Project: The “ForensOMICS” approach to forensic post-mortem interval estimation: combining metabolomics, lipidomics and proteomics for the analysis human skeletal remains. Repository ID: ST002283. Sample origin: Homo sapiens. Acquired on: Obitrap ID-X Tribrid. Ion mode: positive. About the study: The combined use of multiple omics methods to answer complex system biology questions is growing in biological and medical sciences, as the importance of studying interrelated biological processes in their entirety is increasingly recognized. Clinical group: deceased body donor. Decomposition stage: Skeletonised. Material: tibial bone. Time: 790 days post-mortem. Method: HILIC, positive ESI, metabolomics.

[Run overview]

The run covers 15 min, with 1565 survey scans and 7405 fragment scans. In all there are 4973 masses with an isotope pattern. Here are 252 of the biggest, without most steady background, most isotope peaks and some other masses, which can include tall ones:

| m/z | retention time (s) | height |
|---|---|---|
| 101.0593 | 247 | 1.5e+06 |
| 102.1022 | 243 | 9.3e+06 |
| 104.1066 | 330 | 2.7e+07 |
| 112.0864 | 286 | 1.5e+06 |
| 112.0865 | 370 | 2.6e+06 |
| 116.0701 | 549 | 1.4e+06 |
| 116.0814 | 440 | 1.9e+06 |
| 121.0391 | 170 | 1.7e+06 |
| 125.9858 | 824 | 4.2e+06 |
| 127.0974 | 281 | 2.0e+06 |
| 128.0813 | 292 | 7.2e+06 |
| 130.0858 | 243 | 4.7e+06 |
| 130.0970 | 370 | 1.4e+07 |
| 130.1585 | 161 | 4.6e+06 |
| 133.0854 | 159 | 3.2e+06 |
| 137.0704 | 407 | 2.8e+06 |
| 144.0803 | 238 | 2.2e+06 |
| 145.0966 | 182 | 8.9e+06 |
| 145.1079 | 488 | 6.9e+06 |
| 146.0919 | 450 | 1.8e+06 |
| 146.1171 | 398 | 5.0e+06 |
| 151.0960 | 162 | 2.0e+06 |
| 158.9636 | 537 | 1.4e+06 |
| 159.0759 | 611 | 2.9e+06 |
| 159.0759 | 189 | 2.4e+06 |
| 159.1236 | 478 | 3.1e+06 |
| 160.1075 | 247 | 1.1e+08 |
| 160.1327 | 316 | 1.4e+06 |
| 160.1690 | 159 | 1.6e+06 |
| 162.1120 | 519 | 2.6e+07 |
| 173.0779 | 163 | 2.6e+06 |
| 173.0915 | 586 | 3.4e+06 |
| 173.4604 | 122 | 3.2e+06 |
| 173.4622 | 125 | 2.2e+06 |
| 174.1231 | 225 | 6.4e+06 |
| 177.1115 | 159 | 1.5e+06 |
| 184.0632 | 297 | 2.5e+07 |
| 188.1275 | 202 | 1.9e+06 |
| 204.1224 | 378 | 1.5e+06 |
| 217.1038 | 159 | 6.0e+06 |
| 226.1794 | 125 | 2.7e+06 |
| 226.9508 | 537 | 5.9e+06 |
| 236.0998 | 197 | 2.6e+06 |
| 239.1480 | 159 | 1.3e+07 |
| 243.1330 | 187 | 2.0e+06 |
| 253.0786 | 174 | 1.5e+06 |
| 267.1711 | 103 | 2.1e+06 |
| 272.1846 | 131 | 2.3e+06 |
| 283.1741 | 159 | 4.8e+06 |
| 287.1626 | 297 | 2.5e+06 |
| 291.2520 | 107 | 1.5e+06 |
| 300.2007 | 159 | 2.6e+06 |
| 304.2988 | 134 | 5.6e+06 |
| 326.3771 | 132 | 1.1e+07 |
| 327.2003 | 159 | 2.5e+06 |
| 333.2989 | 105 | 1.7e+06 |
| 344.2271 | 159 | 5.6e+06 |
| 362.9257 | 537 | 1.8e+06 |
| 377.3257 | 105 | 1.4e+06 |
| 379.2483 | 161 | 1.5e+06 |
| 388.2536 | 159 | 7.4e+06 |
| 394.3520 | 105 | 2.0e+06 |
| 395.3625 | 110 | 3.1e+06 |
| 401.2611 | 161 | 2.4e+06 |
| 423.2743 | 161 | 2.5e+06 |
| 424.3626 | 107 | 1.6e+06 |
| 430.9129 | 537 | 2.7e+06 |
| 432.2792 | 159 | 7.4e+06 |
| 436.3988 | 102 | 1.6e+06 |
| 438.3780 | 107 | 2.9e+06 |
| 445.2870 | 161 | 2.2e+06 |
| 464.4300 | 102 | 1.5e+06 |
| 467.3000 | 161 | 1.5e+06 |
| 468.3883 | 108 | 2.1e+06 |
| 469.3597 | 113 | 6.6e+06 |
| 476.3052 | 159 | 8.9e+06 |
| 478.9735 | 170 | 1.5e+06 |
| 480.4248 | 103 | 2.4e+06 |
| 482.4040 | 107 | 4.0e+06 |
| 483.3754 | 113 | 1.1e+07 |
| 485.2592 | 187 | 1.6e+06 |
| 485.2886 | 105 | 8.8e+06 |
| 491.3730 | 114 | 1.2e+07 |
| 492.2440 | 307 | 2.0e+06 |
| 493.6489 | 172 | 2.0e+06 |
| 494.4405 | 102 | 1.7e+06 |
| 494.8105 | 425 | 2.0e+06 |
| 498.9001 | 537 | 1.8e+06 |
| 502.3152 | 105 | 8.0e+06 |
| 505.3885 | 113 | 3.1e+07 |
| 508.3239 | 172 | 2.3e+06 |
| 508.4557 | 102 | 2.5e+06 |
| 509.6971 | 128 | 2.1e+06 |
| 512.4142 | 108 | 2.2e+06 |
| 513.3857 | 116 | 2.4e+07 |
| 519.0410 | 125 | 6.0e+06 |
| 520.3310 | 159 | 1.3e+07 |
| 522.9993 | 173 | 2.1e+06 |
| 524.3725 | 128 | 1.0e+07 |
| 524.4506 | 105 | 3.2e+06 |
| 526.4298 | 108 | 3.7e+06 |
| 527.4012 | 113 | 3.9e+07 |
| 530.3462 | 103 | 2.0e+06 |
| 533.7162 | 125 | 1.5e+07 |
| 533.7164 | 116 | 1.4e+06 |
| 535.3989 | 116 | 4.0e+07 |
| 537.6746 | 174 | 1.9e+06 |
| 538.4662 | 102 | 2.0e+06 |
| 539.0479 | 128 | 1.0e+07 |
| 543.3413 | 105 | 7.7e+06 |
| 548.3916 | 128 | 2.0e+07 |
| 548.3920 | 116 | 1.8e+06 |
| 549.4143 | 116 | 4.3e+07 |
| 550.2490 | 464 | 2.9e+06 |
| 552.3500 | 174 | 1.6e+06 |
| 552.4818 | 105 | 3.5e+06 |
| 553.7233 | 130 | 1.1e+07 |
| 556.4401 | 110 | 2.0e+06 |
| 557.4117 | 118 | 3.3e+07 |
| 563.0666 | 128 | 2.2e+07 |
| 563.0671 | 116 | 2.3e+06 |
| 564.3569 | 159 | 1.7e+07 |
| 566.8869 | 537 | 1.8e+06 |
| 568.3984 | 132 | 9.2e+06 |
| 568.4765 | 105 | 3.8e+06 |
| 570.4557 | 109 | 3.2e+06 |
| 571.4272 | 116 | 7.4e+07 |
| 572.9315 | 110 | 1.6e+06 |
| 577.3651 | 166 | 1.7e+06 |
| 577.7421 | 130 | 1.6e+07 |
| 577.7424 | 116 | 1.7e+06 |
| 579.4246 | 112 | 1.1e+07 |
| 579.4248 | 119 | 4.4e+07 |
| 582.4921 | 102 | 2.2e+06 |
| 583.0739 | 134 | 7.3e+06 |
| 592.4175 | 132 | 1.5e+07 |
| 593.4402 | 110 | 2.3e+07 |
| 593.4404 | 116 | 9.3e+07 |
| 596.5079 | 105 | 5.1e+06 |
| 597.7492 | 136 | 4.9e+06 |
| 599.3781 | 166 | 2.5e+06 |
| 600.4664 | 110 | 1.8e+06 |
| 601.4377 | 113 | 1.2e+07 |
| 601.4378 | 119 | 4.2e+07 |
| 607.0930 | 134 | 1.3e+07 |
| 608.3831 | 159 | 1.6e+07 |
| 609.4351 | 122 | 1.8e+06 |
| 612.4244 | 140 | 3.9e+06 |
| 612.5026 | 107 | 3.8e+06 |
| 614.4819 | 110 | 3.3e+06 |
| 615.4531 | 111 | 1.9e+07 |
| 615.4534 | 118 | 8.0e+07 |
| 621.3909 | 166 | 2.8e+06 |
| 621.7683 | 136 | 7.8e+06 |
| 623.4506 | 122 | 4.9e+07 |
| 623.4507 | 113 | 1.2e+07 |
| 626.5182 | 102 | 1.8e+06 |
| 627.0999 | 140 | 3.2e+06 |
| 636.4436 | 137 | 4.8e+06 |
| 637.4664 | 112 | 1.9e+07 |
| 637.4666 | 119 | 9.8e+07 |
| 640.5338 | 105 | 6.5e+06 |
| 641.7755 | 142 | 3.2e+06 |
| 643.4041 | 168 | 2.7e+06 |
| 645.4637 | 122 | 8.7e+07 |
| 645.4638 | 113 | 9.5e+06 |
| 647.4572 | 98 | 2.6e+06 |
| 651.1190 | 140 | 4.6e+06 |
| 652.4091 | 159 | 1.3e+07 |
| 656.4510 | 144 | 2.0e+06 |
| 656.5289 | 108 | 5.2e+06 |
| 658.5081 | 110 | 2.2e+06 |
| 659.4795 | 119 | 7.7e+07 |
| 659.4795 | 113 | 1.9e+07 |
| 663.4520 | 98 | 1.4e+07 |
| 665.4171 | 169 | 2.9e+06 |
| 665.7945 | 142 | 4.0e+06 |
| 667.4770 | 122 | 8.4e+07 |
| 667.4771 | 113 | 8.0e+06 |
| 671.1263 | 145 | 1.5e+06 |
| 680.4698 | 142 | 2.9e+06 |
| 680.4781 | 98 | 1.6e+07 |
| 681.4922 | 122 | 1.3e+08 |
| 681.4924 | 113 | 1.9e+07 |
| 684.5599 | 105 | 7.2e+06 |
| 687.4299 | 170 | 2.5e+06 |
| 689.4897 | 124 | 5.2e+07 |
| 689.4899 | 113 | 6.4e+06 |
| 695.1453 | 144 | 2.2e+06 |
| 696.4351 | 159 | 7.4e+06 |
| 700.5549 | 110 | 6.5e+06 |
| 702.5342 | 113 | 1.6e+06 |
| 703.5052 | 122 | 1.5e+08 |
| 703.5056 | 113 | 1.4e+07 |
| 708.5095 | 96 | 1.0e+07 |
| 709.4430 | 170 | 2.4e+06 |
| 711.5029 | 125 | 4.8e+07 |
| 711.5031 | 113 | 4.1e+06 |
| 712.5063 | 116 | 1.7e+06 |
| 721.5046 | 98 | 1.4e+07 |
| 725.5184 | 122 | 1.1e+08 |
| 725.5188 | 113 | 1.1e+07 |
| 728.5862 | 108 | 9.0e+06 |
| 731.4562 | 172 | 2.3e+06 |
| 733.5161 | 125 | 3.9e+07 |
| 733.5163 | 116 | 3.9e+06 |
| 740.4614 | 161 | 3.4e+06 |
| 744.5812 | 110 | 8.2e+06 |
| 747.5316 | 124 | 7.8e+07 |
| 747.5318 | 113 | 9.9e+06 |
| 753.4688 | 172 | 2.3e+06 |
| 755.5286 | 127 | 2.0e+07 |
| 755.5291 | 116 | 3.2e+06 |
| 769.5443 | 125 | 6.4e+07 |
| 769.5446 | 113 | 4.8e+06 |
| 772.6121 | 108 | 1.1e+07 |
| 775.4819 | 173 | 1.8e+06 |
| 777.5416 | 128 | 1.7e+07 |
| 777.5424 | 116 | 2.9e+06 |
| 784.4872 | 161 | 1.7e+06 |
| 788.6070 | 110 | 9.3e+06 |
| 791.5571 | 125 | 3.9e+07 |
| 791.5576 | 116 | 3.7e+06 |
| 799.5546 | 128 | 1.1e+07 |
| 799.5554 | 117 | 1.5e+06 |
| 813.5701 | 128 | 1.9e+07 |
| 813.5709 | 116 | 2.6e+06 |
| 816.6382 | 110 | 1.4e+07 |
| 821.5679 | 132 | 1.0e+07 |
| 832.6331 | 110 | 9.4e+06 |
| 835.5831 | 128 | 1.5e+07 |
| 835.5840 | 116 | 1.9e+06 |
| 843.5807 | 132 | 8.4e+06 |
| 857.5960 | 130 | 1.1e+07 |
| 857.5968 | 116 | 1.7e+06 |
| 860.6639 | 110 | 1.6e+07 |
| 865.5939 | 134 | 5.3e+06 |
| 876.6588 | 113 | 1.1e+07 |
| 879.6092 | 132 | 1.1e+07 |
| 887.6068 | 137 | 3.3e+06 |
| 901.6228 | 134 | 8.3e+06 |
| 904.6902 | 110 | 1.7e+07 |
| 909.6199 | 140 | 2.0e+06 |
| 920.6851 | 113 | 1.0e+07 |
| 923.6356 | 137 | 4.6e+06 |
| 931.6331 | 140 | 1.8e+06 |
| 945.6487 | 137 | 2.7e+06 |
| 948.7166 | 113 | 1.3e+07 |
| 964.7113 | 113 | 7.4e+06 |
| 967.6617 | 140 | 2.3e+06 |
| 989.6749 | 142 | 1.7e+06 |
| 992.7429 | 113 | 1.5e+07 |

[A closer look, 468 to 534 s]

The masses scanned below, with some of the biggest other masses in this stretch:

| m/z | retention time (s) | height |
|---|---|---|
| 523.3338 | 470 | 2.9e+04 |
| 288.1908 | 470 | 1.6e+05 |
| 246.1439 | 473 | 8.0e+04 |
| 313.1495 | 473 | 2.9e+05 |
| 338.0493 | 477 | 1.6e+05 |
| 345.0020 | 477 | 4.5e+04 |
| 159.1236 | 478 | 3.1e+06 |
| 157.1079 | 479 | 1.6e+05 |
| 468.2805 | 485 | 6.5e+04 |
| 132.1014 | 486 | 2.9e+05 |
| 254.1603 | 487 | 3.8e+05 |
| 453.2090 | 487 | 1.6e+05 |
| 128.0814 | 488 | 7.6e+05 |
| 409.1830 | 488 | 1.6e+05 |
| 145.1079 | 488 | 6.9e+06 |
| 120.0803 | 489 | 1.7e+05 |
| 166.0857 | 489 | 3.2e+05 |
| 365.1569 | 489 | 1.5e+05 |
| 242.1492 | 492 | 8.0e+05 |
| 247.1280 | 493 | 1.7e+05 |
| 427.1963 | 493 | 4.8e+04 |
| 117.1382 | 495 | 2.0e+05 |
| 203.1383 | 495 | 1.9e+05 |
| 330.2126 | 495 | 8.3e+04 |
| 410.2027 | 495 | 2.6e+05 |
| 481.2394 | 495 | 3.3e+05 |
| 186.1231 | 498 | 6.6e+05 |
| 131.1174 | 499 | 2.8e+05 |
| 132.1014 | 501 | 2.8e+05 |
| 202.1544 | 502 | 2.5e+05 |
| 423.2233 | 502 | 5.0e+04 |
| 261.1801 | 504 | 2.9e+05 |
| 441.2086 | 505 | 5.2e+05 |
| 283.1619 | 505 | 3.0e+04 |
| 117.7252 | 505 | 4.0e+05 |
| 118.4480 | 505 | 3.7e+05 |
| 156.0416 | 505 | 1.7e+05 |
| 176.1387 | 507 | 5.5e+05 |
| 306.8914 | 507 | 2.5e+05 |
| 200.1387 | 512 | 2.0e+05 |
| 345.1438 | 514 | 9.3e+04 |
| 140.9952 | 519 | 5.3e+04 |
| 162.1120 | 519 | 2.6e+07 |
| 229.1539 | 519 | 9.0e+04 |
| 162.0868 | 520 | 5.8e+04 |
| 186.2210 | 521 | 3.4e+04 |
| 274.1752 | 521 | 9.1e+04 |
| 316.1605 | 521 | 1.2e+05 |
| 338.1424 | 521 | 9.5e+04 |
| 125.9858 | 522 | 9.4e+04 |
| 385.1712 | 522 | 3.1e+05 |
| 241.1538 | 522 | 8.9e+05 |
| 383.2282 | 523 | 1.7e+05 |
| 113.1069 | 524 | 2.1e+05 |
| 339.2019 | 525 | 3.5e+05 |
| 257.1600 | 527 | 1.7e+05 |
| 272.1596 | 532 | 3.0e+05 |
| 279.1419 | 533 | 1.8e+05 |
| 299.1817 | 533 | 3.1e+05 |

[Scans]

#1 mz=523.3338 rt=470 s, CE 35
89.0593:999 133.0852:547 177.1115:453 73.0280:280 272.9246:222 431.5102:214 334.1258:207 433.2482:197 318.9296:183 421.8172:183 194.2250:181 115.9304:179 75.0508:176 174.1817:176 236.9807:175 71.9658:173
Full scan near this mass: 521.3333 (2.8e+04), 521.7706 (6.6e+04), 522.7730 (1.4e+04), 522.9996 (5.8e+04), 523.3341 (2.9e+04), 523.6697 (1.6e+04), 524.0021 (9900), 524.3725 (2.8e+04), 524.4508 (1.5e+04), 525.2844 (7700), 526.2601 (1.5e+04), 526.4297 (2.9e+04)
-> Unknown. The spectrum may be mixed.

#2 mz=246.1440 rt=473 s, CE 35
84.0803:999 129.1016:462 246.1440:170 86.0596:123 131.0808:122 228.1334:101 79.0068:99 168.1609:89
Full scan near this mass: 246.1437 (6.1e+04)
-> C10H20N3O4+; most likely C10H19N3O4 as [M+H]+. No structure assigned. Likely class: Carboxylic acids and derivatives.
Peak formulas, by exact mass: 246.1440 = C10H20N3O4+ precursor | 228.1334 = C10H18N3O3+ (H2O lost) | 131.0808 = C5H11N2O2+ | 129.1016 = C6H13N2O+ | 86.0596 = C4H8NO+ | 84.0803 = C5H10N+
Possible structures for C10H19N3O4 [M+H]+ (probability): 3-[[(2S)-2,6-diaminohexanoyl]amino]-4-oxobutanoic acid, NCCCCC(N)C(=O)NC(C=O)CC(=O)O 9% | 2-[(2-acetamidoacetyl)amino]-6-aminohexanoic acid, CC(=O)NCC(=O)NC(CCCCN)C(=O)O (in silico) 5% | none of these 86%

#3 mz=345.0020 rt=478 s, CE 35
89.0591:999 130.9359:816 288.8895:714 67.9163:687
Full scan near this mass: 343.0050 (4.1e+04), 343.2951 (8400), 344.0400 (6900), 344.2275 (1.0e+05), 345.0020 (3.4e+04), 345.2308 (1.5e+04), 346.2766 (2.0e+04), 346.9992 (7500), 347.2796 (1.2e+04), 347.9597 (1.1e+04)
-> Reads as inorganic or metal-containing ion.

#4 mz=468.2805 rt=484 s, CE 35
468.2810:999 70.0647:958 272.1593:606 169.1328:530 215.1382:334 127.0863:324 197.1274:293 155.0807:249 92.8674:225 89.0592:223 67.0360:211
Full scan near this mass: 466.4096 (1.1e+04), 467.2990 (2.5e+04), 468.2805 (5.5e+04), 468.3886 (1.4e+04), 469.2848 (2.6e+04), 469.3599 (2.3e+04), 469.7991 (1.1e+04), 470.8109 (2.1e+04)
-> C22H38N5O6+; most likely C22H37N5O6 as [M+H]+. No structure assigned. Likely class: Polypeptides.
Peak formulas, by exact mass: 468.2810 = C22H38N5O6+ precursor | 272.1593 = C12H22N3O4+ | 215.1382 = C10H19N2O3+ | 197.1274 = C10H17N2O2+ | 169.1328 = C9H17N2O+ | 155.0807 = C7H11N2O2+ | 127.0863 = C6H11N2O+ | 70.0647 = C4H8N+
Possible structures for C22H37N5O6 [M+H]+ (probability): CC(C)C(NC(=O)C1CCCN1C(=O)CNC(=O)C(NC(=O)C1CCCN1)C(C)C)C(=O)O (in silico) 22% | none of these 78%

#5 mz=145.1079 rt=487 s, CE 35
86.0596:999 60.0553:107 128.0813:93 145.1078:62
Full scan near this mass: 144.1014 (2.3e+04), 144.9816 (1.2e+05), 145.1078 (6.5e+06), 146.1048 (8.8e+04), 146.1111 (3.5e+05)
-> The ion is C5H13N4O+.
Peak formulas, by exact mass: 145.1078 = C5H13N4O+ precursor | 128.0813 = C5H10N3O+ (NH3 lost) | 86.0596 = C4H8NO+ (CH5N3 lost)

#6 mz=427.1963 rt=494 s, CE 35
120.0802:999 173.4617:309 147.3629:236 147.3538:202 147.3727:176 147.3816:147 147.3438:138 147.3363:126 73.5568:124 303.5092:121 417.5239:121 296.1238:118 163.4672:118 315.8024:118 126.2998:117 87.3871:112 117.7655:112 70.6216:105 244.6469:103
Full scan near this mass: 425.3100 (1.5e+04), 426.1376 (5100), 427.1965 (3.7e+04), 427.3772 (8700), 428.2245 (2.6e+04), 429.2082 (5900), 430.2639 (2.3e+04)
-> Ion formula probably C22H27N4O5+. Some main peaks are unassigned, so the spectrum may be mixed.

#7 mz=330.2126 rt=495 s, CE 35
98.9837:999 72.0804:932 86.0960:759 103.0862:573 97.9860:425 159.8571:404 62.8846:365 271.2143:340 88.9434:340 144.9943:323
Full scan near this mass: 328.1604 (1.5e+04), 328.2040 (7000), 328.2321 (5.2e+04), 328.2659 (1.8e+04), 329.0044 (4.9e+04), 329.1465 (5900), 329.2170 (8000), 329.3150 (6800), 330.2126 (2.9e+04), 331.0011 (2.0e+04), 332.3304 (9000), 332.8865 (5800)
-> The ion is C14H28N5O4+. A better scan would help confirm this.

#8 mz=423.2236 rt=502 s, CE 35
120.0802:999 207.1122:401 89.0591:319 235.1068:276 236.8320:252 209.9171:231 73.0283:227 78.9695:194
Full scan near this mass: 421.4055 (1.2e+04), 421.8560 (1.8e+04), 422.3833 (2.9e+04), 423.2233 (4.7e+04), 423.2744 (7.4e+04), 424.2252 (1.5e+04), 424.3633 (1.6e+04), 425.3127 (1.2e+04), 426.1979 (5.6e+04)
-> Formula candidates: C23H32N2NaO4+, score 0.10. The spectrum may be mixed.

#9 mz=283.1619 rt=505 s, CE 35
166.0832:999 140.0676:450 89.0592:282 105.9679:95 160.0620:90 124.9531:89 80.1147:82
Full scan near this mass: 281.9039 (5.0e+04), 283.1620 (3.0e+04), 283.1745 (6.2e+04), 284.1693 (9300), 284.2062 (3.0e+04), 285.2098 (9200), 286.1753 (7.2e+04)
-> The ion is C12H24N2NaO4+. Another ion of the same compound would help confirm this.
Peak formulas, by exact mass: 166.0832 = C7H13NNaO2+ | 140.0676 = C5H11NNaO2+ | 89.0592 = C4H9O2+

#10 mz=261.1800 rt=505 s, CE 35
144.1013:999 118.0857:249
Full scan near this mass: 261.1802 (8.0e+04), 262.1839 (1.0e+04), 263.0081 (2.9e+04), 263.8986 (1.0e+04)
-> The ion is C12H25N2O4+. Likely class: Carboxylic acids and derivatives.
Peak formulas, by exact mass: 144.1013 = C7H14NO2+ | 118.0857 = C5H12NO2+

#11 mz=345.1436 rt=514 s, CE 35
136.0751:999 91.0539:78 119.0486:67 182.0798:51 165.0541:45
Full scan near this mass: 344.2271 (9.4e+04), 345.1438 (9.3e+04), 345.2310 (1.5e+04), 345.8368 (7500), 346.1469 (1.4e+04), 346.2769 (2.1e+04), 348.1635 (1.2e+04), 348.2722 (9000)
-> Neutral formula C18H20N2O5 ([M+H]+); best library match Tyr-Tyr, SMILES NC(Cc1ccc(O)cc1)C(O)=NC(Cc1ccc(O)cc1)C(=O)O. Belongs to Organic acids and derivatives > Carboxylic acids and derivatives.
Peak formulas, by exact mass: 182.0798 = C9H12NO3+ | 165.0541 = C9H9O3+ | 136.0751 = C8H10NO+ tyrosine immonium | 119.0486 = C8H7O+ | 91.0539 = C7H7+ benzyl/tropylium

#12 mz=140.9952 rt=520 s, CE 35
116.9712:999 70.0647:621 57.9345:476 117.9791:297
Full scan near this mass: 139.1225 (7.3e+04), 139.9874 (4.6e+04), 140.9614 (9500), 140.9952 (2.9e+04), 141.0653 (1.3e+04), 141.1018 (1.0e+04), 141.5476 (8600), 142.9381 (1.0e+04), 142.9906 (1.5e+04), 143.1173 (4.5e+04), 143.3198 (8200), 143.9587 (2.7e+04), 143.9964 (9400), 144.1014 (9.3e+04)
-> Reads as inorganic or metal-containing ion. The spectrum may be mixed.

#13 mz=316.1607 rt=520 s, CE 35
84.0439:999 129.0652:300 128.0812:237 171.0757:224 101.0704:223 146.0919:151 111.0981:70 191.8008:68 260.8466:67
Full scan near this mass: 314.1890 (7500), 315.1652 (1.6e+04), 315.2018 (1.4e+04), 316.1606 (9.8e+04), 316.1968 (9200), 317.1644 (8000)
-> Likely N2-Acetyl-glutaminyl-glutamamide, CC(=O)NC(CCC(N)=O)C(=O)NC(CCC(N)=O)C(N)=O or a close isomer (C12H21N5O5, [M+H]+). Likely class: Carboxylic acids and derivatives.
Peak formulas, by exact mass: 171.0757 = C7H11N2O3+ | 146.0919 = C5H12N3O2+ | 129.0652 = C5H9N2O2+ | 128.0812 = C5H10N3O+ | 101.0704 = C4H9N2O+ | 84.0439 = C4H6NO+

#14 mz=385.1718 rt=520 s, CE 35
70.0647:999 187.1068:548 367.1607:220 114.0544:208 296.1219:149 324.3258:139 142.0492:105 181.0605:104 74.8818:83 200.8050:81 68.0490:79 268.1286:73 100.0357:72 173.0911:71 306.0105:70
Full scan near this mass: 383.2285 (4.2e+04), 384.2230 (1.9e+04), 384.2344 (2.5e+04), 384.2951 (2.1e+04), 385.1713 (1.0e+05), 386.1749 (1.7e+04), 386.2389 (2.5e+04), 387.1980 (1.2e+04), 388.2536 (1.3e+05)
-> Neutral losses: H2O to 367.1607.

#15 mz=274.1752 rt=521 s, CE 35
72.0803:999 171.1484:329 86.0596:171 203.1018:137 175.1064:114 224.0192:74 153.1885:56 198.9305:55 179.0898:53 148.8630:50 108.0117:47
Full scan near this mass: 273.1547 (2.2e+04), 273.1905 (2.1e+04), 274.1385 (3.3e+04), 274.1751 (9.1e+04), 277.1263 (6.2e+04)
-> [M+H]+ of C12H23N3O4; a weak lead is Val-Val-Gly, CC(C)C(N)C(=O)NC(C(=O)NCC(=O)O)C(C)C or something close to it.
Peak formulas, by exact mass: 203.1018 = C8H15N2O4+ (C4H9N lost) | 175.1064 = C7H15N2O3+ (C5H9NO lost) | 171.1484 = C9H19N2O+ | 86.0596 = C4H8NO+ | 72.0803 = C4H10N+

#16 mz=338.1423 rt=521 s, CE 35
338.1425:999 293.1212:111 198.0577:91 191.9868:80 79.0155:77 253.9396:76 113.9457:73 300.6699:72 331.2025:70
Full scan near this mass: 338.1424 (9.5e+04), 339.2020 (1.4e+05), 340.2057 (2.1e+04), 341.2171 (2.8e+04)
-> Appears at about the same time as scan 13, and the two masses fit one molecule, C12H21N5O5, as [M+H]+ there and [M+Na]+ here. That would make the ion C12H21N5NaO5+.

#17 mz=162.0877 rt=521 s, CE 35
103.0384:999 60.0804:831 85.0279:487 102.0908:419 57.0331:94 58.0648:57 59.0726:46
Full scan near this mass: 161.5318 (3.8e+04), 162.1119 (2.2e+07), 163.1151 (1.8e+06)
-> Unknown. The spectrum may be mixed.

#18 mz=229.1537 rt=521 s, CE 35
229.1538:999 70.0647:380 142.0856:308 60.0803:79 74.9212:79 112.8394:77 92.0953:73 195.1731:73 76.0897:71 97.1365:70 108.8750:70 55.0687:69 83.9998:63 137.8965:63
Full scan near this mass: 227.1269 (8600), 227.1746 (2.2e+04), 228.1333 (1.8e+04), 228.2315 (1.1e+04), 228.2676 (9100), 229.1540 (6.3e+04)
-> [M]+ of C11H21N2O3; best candidate, uncertain: Tmap, CC(C(=O)N1CCCC1C(=O)[O-])[N+](C)(C)C. Likely class: Carboxylic acids and derivatives. A better scan would help confirm this.
Peak formulas, by exact mass: 229.1538 = C11H21N2O3+ precursor | 142.0856 = C7H12NO2+ (C4H9NO lost) | 70.0647 = C4H8N+ | 60.0803 = C3H10N+
Possible structures for C11H20N2O3 [M]+ (probability): Tmap, CC(C(=O)N1CCCC1C(=O)[O-])[N+](C)(C)C 65% | none of these 35%

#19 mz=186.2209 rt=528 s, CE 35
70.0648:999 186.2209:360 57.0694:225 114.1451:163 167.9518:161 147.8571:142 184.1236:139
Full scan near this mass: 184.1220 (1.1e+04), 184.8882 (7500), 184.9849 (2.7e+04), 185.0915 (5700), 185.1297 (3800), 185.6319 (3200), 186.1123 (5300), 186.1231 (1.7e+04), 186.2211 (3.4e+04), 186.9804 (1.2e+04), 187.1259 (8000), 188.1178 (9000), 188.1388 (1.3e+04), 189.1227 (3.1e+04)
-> The ion is C12H28N+.

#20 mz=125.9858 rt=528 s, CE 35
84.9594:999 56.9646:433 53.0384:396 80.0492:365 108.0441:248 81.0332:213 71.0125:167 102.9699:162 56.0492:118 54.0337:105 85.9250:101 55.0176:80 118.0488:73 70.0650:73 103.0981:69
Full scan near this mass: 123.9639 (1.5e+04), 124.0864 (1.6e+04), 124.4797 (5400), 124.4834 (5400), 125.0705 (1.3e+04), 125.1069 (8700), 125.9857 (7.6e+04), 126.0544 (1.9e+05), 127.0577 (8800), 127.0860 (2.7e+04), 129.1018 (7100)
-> No confident match or formula. The spectrum may be mixed.

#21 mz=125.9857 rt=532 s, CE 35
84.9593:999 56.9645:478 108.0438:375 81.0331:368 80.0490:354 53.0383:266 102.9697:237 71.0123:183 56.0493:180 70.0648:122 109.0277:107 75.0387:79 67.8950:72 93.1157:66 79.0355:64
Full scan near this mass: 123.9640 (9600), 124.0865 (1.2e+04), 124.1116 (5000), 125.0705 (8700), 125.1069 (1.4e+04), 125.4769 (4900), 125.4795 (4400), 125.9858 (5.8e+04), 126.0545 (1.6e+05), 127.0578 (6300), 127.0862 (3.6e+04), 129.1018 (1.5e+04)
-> No confident match or formula. The spectrum may be mixed.

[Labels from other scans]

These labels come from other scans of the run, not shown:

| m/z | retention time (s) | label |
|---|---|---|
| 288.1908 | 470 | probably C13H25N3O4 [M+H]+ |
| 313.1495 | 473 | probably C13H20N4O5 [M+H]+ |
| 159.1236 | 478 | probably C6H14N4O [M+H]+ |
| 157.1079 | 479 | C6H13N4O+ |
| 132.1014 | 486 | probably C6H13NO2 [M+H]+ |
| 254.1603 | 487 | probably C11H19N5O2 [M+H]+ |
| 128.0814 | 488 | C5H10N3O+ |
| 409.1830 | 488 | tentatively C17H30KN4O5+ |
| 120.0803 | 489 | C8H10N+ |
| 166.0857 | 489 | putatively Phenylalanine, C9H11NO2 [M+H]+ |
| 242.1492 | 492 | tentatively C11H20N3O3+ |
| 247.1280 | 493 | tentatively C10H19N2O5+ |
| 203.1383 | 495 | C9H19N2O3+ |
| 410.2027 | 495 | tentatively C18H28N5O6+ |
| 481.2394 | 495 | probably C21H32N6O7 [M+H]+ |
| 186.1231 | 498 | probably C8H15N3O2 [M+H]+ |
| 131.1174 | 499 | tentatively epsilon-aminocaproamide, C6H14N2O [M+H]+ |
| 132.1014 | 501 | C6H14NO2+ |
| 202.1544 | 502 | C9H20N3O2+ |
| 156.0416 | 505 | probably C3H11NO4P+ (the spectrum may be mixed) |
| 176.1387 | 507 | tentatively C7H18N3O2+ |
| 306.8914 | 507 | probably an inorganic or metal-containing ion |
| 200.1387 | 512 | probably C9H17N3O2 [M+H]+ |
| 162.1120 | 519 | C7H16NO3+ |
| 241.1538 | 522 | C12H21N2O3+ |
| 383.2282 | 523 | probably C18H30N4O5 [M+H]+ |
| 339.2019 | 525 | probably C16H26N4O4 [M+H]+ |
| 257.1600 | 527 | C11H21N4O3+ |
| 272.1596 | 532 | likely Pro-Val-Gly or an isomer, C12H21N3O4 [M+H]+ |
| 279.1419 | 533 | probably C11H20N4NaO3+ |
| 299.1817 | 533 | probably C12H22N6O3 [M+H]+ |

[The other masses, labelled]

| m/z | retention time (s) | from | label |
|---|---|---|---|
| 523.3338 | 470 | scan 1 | unassigned |
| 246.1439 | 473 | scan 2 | probably C10H19N3O4 [M+H]+ |
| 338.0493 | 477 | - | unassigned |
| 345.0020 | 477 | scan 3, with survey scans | probably an isotope peak of 343.0051 |
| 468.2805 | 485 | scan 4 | probably C22H37N5O6 [M+H]+ |
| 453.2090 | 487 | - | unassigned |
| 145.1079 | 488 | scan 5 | C5H13N4O+ |
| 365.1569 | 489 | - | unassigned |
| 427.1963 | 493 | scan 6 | tentatively C22H27N4O5+ (the spectrum may be mixed) |
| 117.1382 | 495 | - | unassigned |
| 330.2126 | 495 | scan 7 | probably C14H28N5O4+ |
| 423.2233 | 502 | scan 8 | unassigned |
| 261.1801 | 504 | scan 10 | C12H25N2O4+ |
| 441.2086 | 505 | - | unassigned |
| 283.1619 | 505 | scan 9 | probably C12H24N2NaO4+ |
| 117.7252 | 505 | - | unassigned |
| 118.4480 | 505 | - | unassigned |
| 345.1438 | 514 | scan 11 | putatively Tyr-Tyr, C18H20N2O5 [M+H]+ |
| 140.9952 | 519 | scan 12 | probably an inorganic or metal-containing ion |
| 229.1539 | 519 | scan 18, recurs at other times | tentatively Tmap, C11H21N2O3 [M]+ (perhaps background, or a peak's tail) |
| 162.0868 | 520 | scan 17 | unassigned |
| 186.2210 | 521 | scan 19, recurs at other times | probably C12H28N+ (perhaps background, or a peak's tail) |
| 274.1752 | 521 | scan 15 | tentatively Val-Val-Gly or an isomer, C12H23N3O4 [M+H]+ |
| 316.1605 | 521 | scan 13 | likely N2-Acetyl-glutaminyl-glutamamide or an isomer, C12H21N5O5 [M+H]+ |
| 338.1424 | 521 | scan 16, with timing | probably [M+Na]+ of the molecule that gives 316.1605 (likely N2-Acetyl-glutaminyl-glutamamide or an isomer) |
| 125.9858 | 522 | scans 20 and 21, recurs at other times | unassigned (perhaps background, or a peak's tail) |
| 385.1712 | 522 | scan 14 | unassigned |
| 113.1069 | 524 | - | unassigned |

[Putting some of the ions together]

- At 521 s, 2 masses probably come from one molecule, likely N2-Acetyl-glutaminyl-glutamamide or an isomer (C12H21N5O5): 316.1605 [M+H]+ and 338.1424 [M+Na]+.